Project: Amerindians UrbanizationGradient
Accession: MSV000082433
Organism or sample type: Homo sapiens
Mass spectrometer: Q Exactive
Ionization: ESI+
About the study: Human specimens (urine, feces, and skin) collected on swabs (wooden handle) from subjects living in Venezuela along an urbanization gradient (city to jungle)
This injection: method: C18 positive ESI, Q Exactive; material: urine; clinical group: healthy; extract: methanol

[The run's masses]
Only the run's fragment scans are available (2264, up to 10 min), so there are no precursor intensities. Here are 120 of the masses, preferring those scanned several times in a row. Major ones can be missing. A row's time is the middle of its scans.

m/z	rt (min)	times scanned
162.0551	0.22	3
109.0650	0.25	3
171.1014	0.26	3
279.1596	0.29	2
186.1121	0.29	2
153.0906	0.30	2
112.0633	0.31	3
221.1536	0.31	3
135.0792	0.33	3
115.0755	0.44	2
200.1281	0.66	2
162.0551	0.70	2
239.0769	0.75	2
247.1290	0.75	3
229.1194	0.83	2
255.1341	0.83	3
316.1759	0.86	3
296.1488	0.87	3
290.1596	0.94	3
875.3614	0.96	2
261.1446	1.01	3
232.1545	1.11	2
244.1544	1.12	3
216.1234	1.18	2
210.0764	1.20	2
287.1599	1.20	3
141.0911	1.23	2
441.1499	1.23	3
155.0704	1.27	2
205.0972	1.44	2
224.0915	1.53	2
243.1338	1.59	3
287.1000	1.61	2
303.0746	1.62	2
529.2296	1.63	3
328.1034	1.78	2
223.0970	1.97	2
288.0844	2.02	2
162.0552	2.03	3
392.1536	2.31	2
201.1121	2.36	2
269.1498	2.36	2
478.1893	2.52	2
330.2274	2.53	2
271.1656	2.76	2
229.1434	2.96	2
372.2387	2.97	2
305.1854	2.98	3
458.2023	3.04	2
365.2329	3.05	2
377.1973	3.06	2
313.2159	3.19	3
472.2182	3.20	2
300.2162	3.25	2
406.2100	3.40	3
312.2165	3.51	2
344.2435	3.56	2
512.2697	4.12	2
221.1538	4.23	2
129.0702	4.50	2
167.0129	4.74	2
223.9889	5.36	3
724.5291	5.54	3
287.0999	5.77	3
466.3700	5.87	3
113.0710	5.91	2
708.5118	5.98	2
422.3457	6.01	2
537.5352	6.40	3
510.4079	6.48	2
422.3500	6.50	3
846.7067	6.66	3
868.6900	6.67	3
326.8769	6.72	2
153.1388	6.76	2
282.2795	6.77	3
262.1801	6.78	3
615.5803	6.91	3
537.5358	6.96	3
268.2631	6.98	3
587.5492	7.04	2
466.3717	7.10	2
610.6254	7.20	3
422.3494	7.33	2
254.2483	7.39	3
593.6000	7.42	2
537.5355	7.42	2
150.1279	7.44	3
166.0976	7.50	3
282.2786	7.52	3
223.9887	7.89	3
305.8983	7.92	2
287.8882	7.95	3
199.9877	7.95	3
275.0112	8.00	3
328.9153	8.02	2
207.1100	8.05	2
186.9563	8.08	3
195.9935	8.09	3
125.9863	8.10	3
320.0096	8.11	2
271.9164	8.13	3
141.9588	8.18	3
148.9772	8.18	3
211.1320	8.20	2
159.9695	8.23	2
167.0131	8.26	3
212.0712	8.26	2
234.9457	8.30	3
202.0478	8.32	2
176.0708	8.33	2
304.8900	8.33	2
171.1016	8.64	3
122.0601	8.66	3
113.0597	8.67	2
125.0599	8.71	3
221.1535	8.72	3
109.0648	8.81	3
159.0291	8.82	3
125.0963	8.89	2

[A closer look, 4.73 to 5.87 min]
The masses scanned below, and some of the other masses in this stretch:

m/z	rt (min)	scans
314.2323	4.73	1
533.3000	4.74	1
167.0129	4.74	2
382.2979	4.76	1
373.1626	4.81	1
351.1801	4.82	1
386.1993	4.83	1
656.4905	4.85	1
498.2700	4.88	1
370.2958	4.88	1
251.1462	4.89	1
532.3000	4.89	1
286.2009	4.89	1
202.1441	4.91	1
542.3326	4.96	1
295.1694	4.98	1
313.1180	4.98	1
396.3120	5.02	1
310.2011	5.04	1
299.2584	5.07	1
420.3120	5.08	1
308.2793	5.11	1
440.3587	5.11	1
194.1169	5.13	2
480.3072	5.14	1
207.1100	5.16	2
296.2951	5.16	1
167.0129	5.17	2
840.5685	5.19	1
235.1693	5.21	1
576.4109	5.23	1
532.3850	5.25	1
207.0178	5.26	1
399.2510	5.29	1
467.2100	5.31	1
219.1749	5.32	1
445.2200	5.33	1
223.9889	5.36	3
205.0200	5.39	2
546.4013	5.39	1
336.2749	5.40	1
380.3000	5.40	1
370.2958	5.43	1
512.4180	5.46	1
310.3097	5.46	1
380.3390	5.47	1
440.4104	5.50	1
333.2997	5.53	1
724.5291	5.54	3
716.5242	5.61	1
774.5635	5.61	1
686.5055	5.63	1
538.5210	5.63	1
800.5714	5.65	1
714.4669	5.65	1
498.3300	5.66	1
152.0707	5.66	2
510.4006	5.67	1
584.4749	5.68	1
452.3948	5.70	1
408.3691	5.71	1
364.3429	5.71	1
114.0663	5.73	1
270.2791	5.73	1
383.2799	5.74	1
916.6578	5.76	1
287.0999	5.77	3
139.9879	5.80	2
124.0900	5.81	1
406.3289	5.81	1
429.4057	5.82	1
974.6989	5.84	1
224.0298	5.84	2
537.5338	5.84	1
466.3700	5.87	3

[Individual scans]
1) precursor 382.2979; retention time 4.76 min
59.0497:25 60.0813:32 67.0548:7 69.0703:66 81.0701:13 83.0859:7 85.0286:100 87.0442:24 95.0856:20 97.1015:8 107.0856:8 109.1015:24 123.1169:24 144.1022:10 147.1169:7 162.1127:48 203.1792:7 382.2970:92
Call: Tentative composition C22H40NO4+. Confidence 0.80.
Peak assignments:
  59.0497 C3H7O+
  60.0813 C3H10N+
  67.0548 C5H7+
  69.0703 C5H9+
  81.0701 C6H9+
  83.0859 C6H11+
  85.0286 C4H5O2+
  87.0442 C4H7O2+
  95.0856 C7H11+
  97.1015 C7H13+
  107.0856 C8H11+
  109.1015 C8H13+
  123.1169 C9H15+
  144.1022 C7H14NO2+
  147.1169 C11H15+
  162.1127 C7H16NO3+
  203.1792 C15H23+
  382.2970 C22H40NO4+ precursor

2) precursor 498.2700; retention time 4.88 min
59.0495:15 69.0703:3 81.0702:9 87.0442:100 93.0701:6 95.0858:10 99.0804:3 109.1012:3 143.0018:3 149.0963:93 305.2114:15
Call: Tentative composition C25H40NO9+. Confidence 0.53.
Peak assignments:
  59.0495 C3H7O+
  81.0702 C6H9+
  87.0442 C4H7O2+
  93.0701 C7H9+
  95.0858 C7H11+
  149.0963 C10H13O+
  305.2114 C19H29O3+

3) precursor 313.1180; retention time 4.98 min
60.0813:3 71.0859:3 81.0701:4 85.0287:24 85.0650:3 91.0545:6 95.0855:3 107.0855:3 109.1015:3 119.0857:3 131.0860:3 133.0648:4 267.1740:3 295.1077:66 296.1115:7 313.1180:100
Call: Tentative formulas, best first: C17H17N2O4+, score 0.89. If right, neutral C17H16N2O4, [M+H]+. Assuming C17H17N2O4+: peaks explained: 295.1077 C17H15N2O3+, 133.0648 C9H9O+, 119.0857 C9H11+, 107.0855 C8H11+, 95.0855 C7H11+, 91.0545 C7H7+, 85.0650 C5H9O+, 85.0287 C4H5O2+, 81.0701 C6H9+, 60.0813 C3H10N+. Neutral losses: H2O to 295.1077.

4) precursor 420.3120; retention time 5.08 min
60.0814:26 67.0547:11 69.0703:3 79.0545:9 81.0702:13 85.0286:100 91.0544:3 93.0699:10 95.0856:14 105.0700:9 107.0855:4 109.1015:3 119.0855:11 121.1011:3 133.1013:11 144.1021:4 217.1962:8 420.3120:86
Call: A weak lead: CAR 18:4, C25H41NO4, [M+H]+. Confidence 0.53.
Peak assignments:
  60.0814 C3H10N+
  67.0547 C5H7+
  79.0545 C6H7+
  81.0702 C6H9+
  85.0286 C4H5O2+
  93.0699 C7H9+
  95.0856 C7H11+
  105.0700 C8H9+
  119.0855 C9H11+
  133.1013 C10H13+
  144.1021 C7H14NO2+
  217.1962 C16H25+
  420.3120 C25H42NO4+ precursor

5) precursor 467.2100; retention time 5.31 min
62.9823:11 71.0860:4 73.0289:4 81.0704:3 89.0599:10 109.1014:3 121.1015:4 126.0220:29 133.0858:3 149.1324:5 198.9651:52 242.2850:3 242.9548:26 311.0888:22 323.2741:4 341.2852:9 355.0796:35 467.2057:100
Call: Fragments with one fitting formula: 149.1324 C11H17+, 121.1015 C9H13+, 109.1014 C8H13+, 89.0599 C4H9O2+, 81.0704 C6H9+, 73.0289 C3H5O2+, 71.0860 C5H11+. Possible markers: 89.0599 (polyethylene glycol unit).

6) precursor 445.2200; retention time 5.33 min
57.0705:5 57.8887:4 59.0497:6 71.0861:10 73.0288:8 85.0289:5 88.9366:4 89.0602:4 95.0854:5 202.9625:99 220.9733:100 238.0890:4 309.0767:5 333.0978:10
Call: Likely Docusate, CCCCC(CC)COC(=O)CC(C(=O)OCC(CC)CCCC)S(=O)(=O)O (C20H38O7S, [M+Na]+). Confidence 0.89. Likely class: Fatty Acyls.
Possible structures for C20H38O7S [M+Na]+ (probability):
  0.89 Docusate, CCCCC(CC)COC(=O)CC(C(=O)OCC(CC)CCCC)S(=O)(=O)O
  0.11 something else
Peak assignments:
  57.0705 C4H9+ (*CCCC)
  59.0497 C3H7O+
  71.0861 C5H11+
  73.0288 C3H5O2+
  85.0289 C4H5O2+
  89.0602 C4H9O2+
  95.0854 C7H11+
  202.9625 C4H4NaO6S+
  220.9733 C4H6NaO7S+
  333.0978 C12H22NaO7S+

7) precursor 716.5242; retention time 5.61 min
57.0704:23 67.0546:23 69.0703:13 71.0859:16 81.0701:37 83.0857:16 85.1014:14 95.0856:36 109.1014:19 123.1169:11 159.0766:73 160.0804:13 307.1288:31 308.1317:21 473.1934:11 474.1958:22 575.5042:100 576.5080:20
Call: The ion is C39H75NO8P+. A better scan would help confirm this. Confidence 0.98.
Peak assignments:
  57.0704 C4H9+
  67.0546 C5H7+
  69.0703 C5H9+
  71.0859 C5H11+
  81.0701 C6H9+
  83.0857 C6H11+
  85.1014 C6H13+
  95.0856 C7H11+
  109.1014 C8H13+
  123.1169 C9H15+
  575.5042 C37H67O4+

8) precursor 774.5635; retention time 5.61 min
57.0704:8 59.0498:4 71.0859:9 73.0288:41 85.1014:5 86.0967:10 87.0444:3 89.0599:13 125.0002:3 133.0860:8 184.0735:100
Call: Fragments with one fitting formula: 89.0599 C4H9O2+, 86.0967 C5H12N+, 85.1014 C6H13+, 73.0288 C3H5O2+, 71.0859 C5H11+, 57.0704 C4H9+.

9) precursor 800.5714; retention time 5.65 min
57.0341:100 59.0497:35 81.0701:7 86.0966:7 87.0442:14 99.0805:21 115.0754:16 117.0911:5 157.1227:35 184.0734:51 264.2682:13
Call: Fragments with one fitting formula: 157.1227 C9H17O2+, 87.0442 C4H7O2+, 86.0966 C5H12N+, 81.0701 C6H9+, 59.0497 C3H7O+, 57.0341 C3H5O+.

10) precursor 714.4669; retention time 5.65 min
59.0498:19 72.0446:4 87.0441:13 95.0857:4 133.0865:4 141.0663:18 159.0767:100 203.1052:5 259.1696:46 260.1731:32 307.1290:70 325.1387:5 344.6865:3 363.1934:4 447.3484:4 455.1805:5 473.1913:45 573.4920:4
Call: Likely Antioxidant 697, CC(C)(C)c1cc(CCC(=O)OCCNC(=O)C(=O)NCCOC(=O)CCc2cc(C(C)(C)C)c(O)c(C(C)(C)C)c2)cc(C(C)(C)C)c1O (C40H60N2O8, [M+NH4]+). Confidence 0.75. Likely class: Carboxylic acids and derivatives.
Possible structures for C40H60N2O8 [M+NH4]+ (probability):
  0.75 Antioxidant 697, CC(C)(C)c1cc(CCC(=O)OCCNC(=O)C(=O)NCCOC(=O)CCc2cc(C(C)(C)C)c(O)c(C(C)(C)C)c2)cc(C(C)(C)C)c1O
  0.07 CC(C)(C)c1cc(CCC(=O)OCCN(CCOC(=O)CCc2cc(C(C)(C)C)c(O)c(C(C)(C)C)c2)C(=O)C(N)=O)cc(C(C)(C)C)c1O
  0.18 something else
Peak assignments:
  59.0498 C3H7O+
  87.0441 C4H7O2+
  95.0857 C7H11+
  141.0663 C6H9N2O2+
  159.0767 C6H11N2O3+
  259.1696 C17H23O2+
  307.1290 C15H19N2O5+
  325.1387 C15H21N2O6+
  473.1913 C24H29N2O8+

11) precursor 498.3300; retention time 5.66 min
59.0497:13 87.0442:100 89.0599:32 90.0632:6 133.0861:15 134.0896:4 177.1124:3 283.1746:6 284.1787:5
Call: Fragments with one fitting formula: 89.0599 C4H9O2+, 87.0442 C4H7O2+, 59.0497 C3H7O+. Possible markers: 89.0599 (polyethylene glycol unit).

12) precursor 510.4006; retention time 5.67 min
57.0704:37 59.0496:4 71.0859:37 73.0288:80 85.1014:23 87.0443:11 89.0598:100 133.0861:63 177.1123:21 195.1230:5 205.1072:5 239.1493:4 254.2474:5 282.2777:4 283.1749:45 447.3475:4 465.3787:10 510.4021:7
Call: Ion C26H56NO8+, likely [M+NH4]+ of C26H52O8; structure open. Confidence 0.89.
Peak assignments:
  57.0704 C4H9+
  71.0859 C5H11+
  73.0288 C3H5O2+
  85.1014 C6H13+
  87.0443 C4H7O2+
  89.0598 C4H9O2+
  133.0861 C6H13O3+
  177.1123 C8H17O4+
  195.1230 C8H19O5+
  205.1072 C9H17O5+
  239.1493 C10H23O6+
  254.2474 C16H32NO+
  283.1749 C12H27O7+
  465.3787 C25H53O7+ (loss of CH3NO)
  510.4021 C26H56NO8+ precursor

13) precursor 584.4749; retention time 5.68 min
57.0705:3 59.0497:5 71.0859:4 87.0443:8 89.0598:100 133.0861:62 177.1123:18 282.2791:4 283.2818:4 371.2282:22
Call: [M+NH4]+ of C30H62O9; a weak lead is CCCCCCCCCCCCCCOCCOCCOCCOCCOCCOCCOCCOCCO or something close to it. Confidence 0.62.
Peak assignments:
  59.0497 C3H7O+
  87.0443 C4H7O2+
  89.0598 C4H9O2+
  133.0861 C6H13O3+
  177.1123 C8H17O4+
  282.2791 C18H36NO+
  371.2282 C16H35O9+

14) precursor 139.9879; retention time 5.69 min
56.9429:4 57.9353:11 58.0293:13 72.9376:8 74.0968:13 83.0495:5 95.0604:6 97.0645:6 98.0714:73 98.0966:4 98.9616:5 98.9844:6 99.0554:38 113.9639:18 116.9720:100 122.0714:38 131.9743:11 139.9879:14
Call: Likely inorganic or metal-containing ion. A better scan would help confirm this. Confidence 0.78.

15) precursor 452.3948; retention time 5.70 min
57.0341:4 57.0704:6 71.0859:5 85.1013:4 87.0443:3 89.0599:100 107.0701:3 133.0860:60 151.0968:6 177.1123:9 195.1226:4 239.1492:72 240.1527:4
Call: [M+NH4]+ of C24H50O6; probably CCCCCCCCCCCCCCOCCOCCOCCOCCOCCO or a near isomer. Confidence 0.75.
Peak assignments:
  57.0704 C4H9+
  71.0859 C5H11+
  151.0968 C6H15O4+
  195.1226 C8H19O5+
  239.1492 C10H23O6+

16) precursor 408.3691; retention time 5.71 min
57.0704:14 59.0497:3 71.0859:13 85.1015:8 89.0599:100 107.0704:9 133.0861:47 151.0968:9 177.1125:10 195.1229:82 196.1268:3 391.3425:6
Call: [M+NH4]+ of C22H46O5; a weak lead is 2-[2-[2-(2-tetradecoxyethoxy)ethoxy]ethoxy]ethanol, CCCCCCCCCCCCCCOCCOCCOCCOCCO or something close to it. Confidence 0.64.
Peak assignments:
  57.0704 C4H9+
  71.0859 C5H11+
  85.1015 C6H13+
  107.0704 C4H11O3+
  151.0968 C6H15O4+
  195.1229 C8H19O5+
  391.3425 C22H47O5+ (loss of NH3)

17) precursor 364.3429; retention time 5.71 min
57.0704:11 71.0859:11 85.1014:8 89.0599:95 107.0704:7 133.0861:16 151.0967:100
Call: [M+NH4]+ of C20H42O4; a weak lead is 2-[2-(2-tetradecoxyethoxy)ethoxy]ethanol, CCCCCCCCCCCCCCOCCOCCOCCO or something close to it. Confidence 0.60. Likely class: Organooxygen compounds.
Peak assignments:
  57.0704 C4H9+
  71.0859 C5H11+
  85.1014 C6H13+
  107.0704 C4H11O3+
  151.0967 C6H15O4+

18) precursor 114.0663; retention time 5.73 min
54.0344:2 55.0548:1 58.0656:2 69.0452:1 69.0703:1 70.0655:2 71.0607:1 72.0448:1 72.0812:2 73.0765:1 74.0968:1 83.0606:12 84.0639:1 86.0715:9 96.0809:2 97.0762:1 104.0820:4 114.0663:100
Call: Ion C4H8N3O+, likely [M+H]+ of C4H7N3O; structure open.

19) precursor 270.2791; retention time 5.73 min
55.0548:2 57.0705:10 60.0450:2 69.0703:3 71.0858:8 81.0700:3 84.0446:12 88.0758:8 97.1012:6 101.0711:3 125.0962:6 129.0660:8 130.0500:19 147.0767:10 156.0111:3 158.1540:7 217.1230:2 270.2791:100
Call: Ion C17H36NO+, likely [M+H]+ of C17H35NO; structure open. Confidence 0.74.
Peak assignments:
  55.0548 C4H7+
  57.0705 C4H9+
  60.0450 C2H6NO+
  69.0703 C5H9+
  71.0858 C5H11+
  81.0700 C6H9+
  88.0758 C4H10NO+
  97.1012 C7H13+
  125.0962 C8H13O+
  158.1540 C9H20NO+
  270.2791 C17H36NO+ precursor

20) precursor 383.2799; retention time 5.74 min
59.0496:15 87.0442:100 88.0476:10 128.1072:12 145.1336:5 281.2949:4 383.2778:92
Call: Fragments with one fitting formula: 128.1072 C7H14NO+, 87.0442 C4H7O2+, 59.0496 C3H7O+.

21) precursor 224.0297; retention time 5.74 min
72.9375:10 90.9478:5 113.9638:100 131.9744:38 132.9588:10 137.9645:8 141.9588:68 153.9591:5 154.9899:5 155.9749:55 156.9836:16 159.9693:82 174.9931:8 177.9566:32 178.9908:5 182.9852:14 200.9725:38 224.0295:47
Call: Likely inorganic or metal-containing ion. Confidence 0.80.

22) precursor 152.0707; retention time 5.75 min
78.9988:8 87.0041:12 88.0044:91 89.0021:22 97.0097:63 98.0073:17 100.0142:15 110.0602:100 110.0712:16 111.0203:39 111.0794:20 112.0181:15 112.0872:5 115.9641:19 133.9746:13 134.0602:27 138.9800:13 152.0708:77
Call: Best structure, with high confidence: Acetaminophen, CC(=O)Nc1ccc(O)cc1 (C8H9NO2, [M+H]+). Much of the strong signal is not assigned to this ion.

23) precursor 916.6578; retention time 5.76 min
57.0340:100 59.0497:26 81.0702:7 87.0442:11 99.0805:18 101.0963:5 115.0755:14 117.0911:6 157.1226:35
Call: [M+NH4]+ of C46H90O16; a weak lead is CCCCCCCCC=CCCCCCCCC(=O)OCCOCCOCCOCCOCCOCCOCCOCCOCCOCCOCCOCCOCCOCCO or something close to it. A better scan would help confirm this. Confidence 0.68.
Peak assignments:
  57.0340 C3H5O+
  59.0497 C3H7O+
  81.0702 C6H9+
  87.0442 C4H7O2+
  99.0805 C6H11O+
  101.0963 C6H13O+
  115.0755 C6H11O2+
  117.0911 C6H13O2+
  157.1226 C9H17O2+

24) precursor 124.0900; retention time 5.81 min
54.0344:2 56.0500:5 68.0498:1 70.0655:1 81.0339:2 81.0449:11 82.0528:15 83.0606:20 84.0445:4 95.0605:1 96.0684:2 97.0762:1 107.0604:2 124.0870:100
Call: Fragments with one fitting formula: 81.0339 C5H5O+.

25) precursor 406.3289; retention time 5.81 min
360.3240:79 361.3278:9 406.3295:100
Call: Tentative composition C23H45NNaO3+. Confidence 0.81.
Possible structures for C23H45NO3 [M+Na]+ (probability):
  0.07 11-(dodecanoylamino)undecanoic acid, CCCCCCCCCCCC(=O)NCCCCCCCCCCC(=O)O
  0.04 Serinolamide A, CCCCCCCCCCCCCC=CCCC(=O)N(C)C(CO)COC
  0.89 something else
Peak assignments:
  360.3240 C22H43NNaO+ (loss of CH2O2)
  406.3295 C23H45NNaO3+ precursor

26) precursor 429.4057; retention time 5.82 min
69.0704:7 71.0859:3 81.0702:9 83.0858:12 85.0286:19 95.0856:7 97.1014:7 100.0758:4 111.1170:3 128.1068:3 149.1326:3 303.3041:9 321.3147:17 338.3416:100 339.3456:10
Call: The ion is C25H53N2O3+. A better scan would help confirm this. Confidence 0.94.
Peak assignments:
  69.0704 C5H9+
  81.0702 C6H9+
  83.0858 C6H11+
  85.0286 C4H5O2+
  95.0856 C7H11+
  97.1014 C7H13+
  303.3041 C22H39+
  321.3147 C22H41O+
  338.3416 C22H44NO+ (loss of C3H9NO2)

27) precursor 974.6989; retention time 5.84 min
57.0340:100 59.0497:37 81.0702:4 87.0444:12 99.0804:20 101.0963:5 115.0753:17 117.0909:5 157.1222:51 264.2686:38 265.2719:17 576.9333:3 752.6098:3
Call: Fragments with one fitting formula: 101.0963 C6H13O+, 87.0444 C4H7O2+, 59.0497 C3H7O+, 57.0340 C3H5O+.

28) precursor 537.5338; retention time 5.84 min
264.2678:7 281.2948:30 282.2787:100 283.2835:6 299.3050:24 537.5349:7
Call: [M+H]+ of C34H68N2O2; a weak lead is N-[2-(hexadecanoylamino)ethyl]hexadecanamide, CCCCCCCCCCCCCCCC(=O)NCCNC(=O)CCCCCCCCCCCCCCC or something close to it. Confidence 0.68. Likely class: Fatty Acyls.
Peak assignments:
  264.2678 C18H34N+
  281.2948 C18H37N2+
  282.2787 C18H36NO+
  299.3050 C18H39N2O+
  537.5349 C34H69N2O2+ precursor

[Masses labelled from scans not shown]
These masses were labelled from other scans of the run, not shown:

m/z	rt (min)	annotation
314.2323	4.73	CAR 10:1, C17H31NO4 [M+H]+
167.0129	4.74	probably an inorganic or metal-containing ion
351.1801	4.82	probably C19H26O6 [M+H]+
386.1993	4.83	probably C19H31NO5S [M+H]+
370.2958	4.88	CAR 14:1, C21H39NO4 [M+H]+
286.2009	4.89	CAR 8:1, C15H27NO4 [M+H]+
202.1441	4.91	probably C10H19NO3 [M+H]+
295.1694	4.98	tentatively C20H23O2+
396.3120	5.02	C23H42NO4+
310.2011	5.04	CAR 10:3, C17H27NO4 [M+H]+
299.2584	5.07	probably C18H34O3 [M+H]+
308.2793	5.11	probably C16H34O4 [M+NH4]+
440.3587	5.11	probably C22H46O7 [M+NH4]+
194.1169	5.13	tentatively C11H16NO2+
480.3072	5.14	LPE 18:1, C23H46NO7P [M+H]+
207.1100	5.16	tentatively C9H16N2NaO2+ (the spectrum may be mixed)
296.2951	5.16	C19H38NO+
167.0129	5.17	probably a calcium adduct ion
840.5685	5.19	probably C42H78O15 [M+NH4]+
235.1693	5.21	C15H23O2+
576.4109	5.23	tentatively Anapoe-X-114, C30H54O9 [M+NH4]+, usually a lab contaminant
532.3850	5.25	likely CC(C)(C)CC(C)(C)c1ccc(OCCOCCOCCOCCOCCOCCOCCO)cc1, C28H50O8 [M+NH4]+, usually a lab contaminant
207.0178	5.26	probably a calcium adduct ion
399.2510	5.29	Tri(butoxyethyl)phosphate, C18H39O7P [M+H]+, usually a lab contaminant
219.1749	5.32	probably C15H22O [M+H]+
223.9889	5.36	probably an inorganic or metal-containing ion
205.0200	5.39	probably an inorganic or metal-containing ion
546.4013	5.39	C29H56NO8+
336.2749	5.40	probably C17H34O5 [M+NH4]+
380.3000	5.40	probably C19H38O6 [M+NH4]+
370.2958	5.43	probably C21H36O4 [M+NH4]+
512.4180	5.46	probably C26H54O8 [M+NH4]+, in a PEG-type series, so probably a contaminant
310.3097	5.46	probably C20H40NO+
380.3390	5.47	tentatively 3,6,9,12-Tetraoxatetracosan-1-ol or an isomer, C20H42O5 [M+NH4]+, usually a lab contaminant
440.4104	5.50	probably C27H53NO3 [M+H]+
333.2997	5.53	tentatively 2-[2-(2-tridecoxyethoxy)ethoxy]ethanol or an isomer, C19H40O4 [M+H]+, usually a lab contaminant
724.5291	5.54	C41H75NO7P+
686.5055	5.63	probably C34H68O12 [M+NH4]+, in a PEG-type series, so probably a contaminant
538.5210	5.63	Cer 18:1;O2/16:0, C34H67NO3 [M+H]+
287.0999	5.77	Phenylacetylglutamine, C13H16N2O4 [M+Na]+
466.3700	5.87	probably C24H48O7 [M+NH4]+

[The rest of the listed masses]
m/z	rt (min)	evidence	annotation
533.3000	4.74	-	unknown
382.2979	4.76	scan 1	tentatively C22H40NO4+
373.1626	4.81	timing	probably [M+Na]+ of the molecule that gives 351.1801 (C19H26O6)
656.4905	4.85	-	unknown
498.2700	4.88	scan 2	tentatively C25H40NO9+
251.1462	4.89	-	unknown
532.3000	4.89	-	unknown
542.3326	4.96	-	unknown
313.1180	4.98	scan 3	unknown
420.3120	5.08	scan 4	tentatively CAR 18:4, C25H41NO4 [M+H]+
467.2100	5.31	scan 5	unknown
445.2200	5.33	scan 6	likely Docusate, C20H38O7S [M+Na]+, usually a lab contaminant
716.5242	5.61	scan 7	probably C39H75NO8P+
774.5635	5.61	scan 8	unknown
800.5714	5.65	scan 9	unknown
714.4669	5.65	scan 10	likely Antioxidant 697, C40H60N2O8 [M+NH4]+, usually a lab contaminant
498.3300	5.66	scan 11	unknown
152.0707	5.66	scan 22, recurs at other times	likely Acetaminophen, C8H9NO2 [M+H]+ (the spectrum may be mixed) (perhaps background, or a peak's tail)
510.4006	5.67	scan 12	probably C26H52O8 [M+NH4]+, in a PEG-type series, so probably a contaminant
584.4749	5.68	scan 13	tentatively CCCCCCCCCCCCCCOCCOCCOCCOCCOCCOCCOCCOCCO or an isomer, C30H62O9 [M+NH4]+, usually a lab contaminant
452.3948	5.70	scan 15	likely CCCCCCCCCCCCCCOCCOCCOCCOCCOCCO or an isomer, C24H50O6 [M+NH4]+, usually a lab contaminant
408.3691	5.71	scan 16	tentatively 2-[2-[2-(2-tetradecoxyethoxy)ethoxy]ethoxy]ethanol or an isomer, C22H46O5 [M+NH4]+, usually a lab contaminant
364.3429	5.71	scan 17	tentatively 2-[2-(2-tetradecoxyethoxy)ethoxy]ethanol or an isomer, C20H42O4 [M+NH4]+, usually a lab contaminant
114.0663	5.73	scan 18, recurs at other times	probably C4H7N3O [M+H]+ (perhaps background, or a peak's tail)
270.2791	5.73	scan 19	probably C17H35NO [M+H]+
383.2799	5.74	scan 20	unknown
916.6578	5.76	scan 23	tentatively CCCCCCCCC=CCCCCCCCC(=O)OCCOCCOCCOCCOCCOCCOCCOCCOCCOCCOCCOCCOCCOCCO or an isomer, C46H90O16 [M+NH4]+, usually a lab contaminant
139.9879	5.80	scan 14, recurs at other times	probably an inorganic or metal-containing ion (perhaps background, or a peak's tail)
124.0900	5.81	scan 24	unknown
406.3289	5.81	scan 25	tentatively C23H45NNaO3+
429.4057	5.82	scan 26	probably C25H53N2O3+
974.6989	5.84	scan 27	unknown
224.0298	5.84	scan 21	probably an inorganic or metal-containing ion
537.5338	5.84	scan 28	tentatively N-[2-(hexadecanoylamino)ethyl]hexadecanamide or an isomer, C34H68N2O2 [M+H]+, usually a lab contaminant

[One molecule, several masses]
- At 4.82 min, 2 masses probably come from one molecule, C19H26O6: 351.1801 [M+H]+ and 373.1626 [M+Na]+.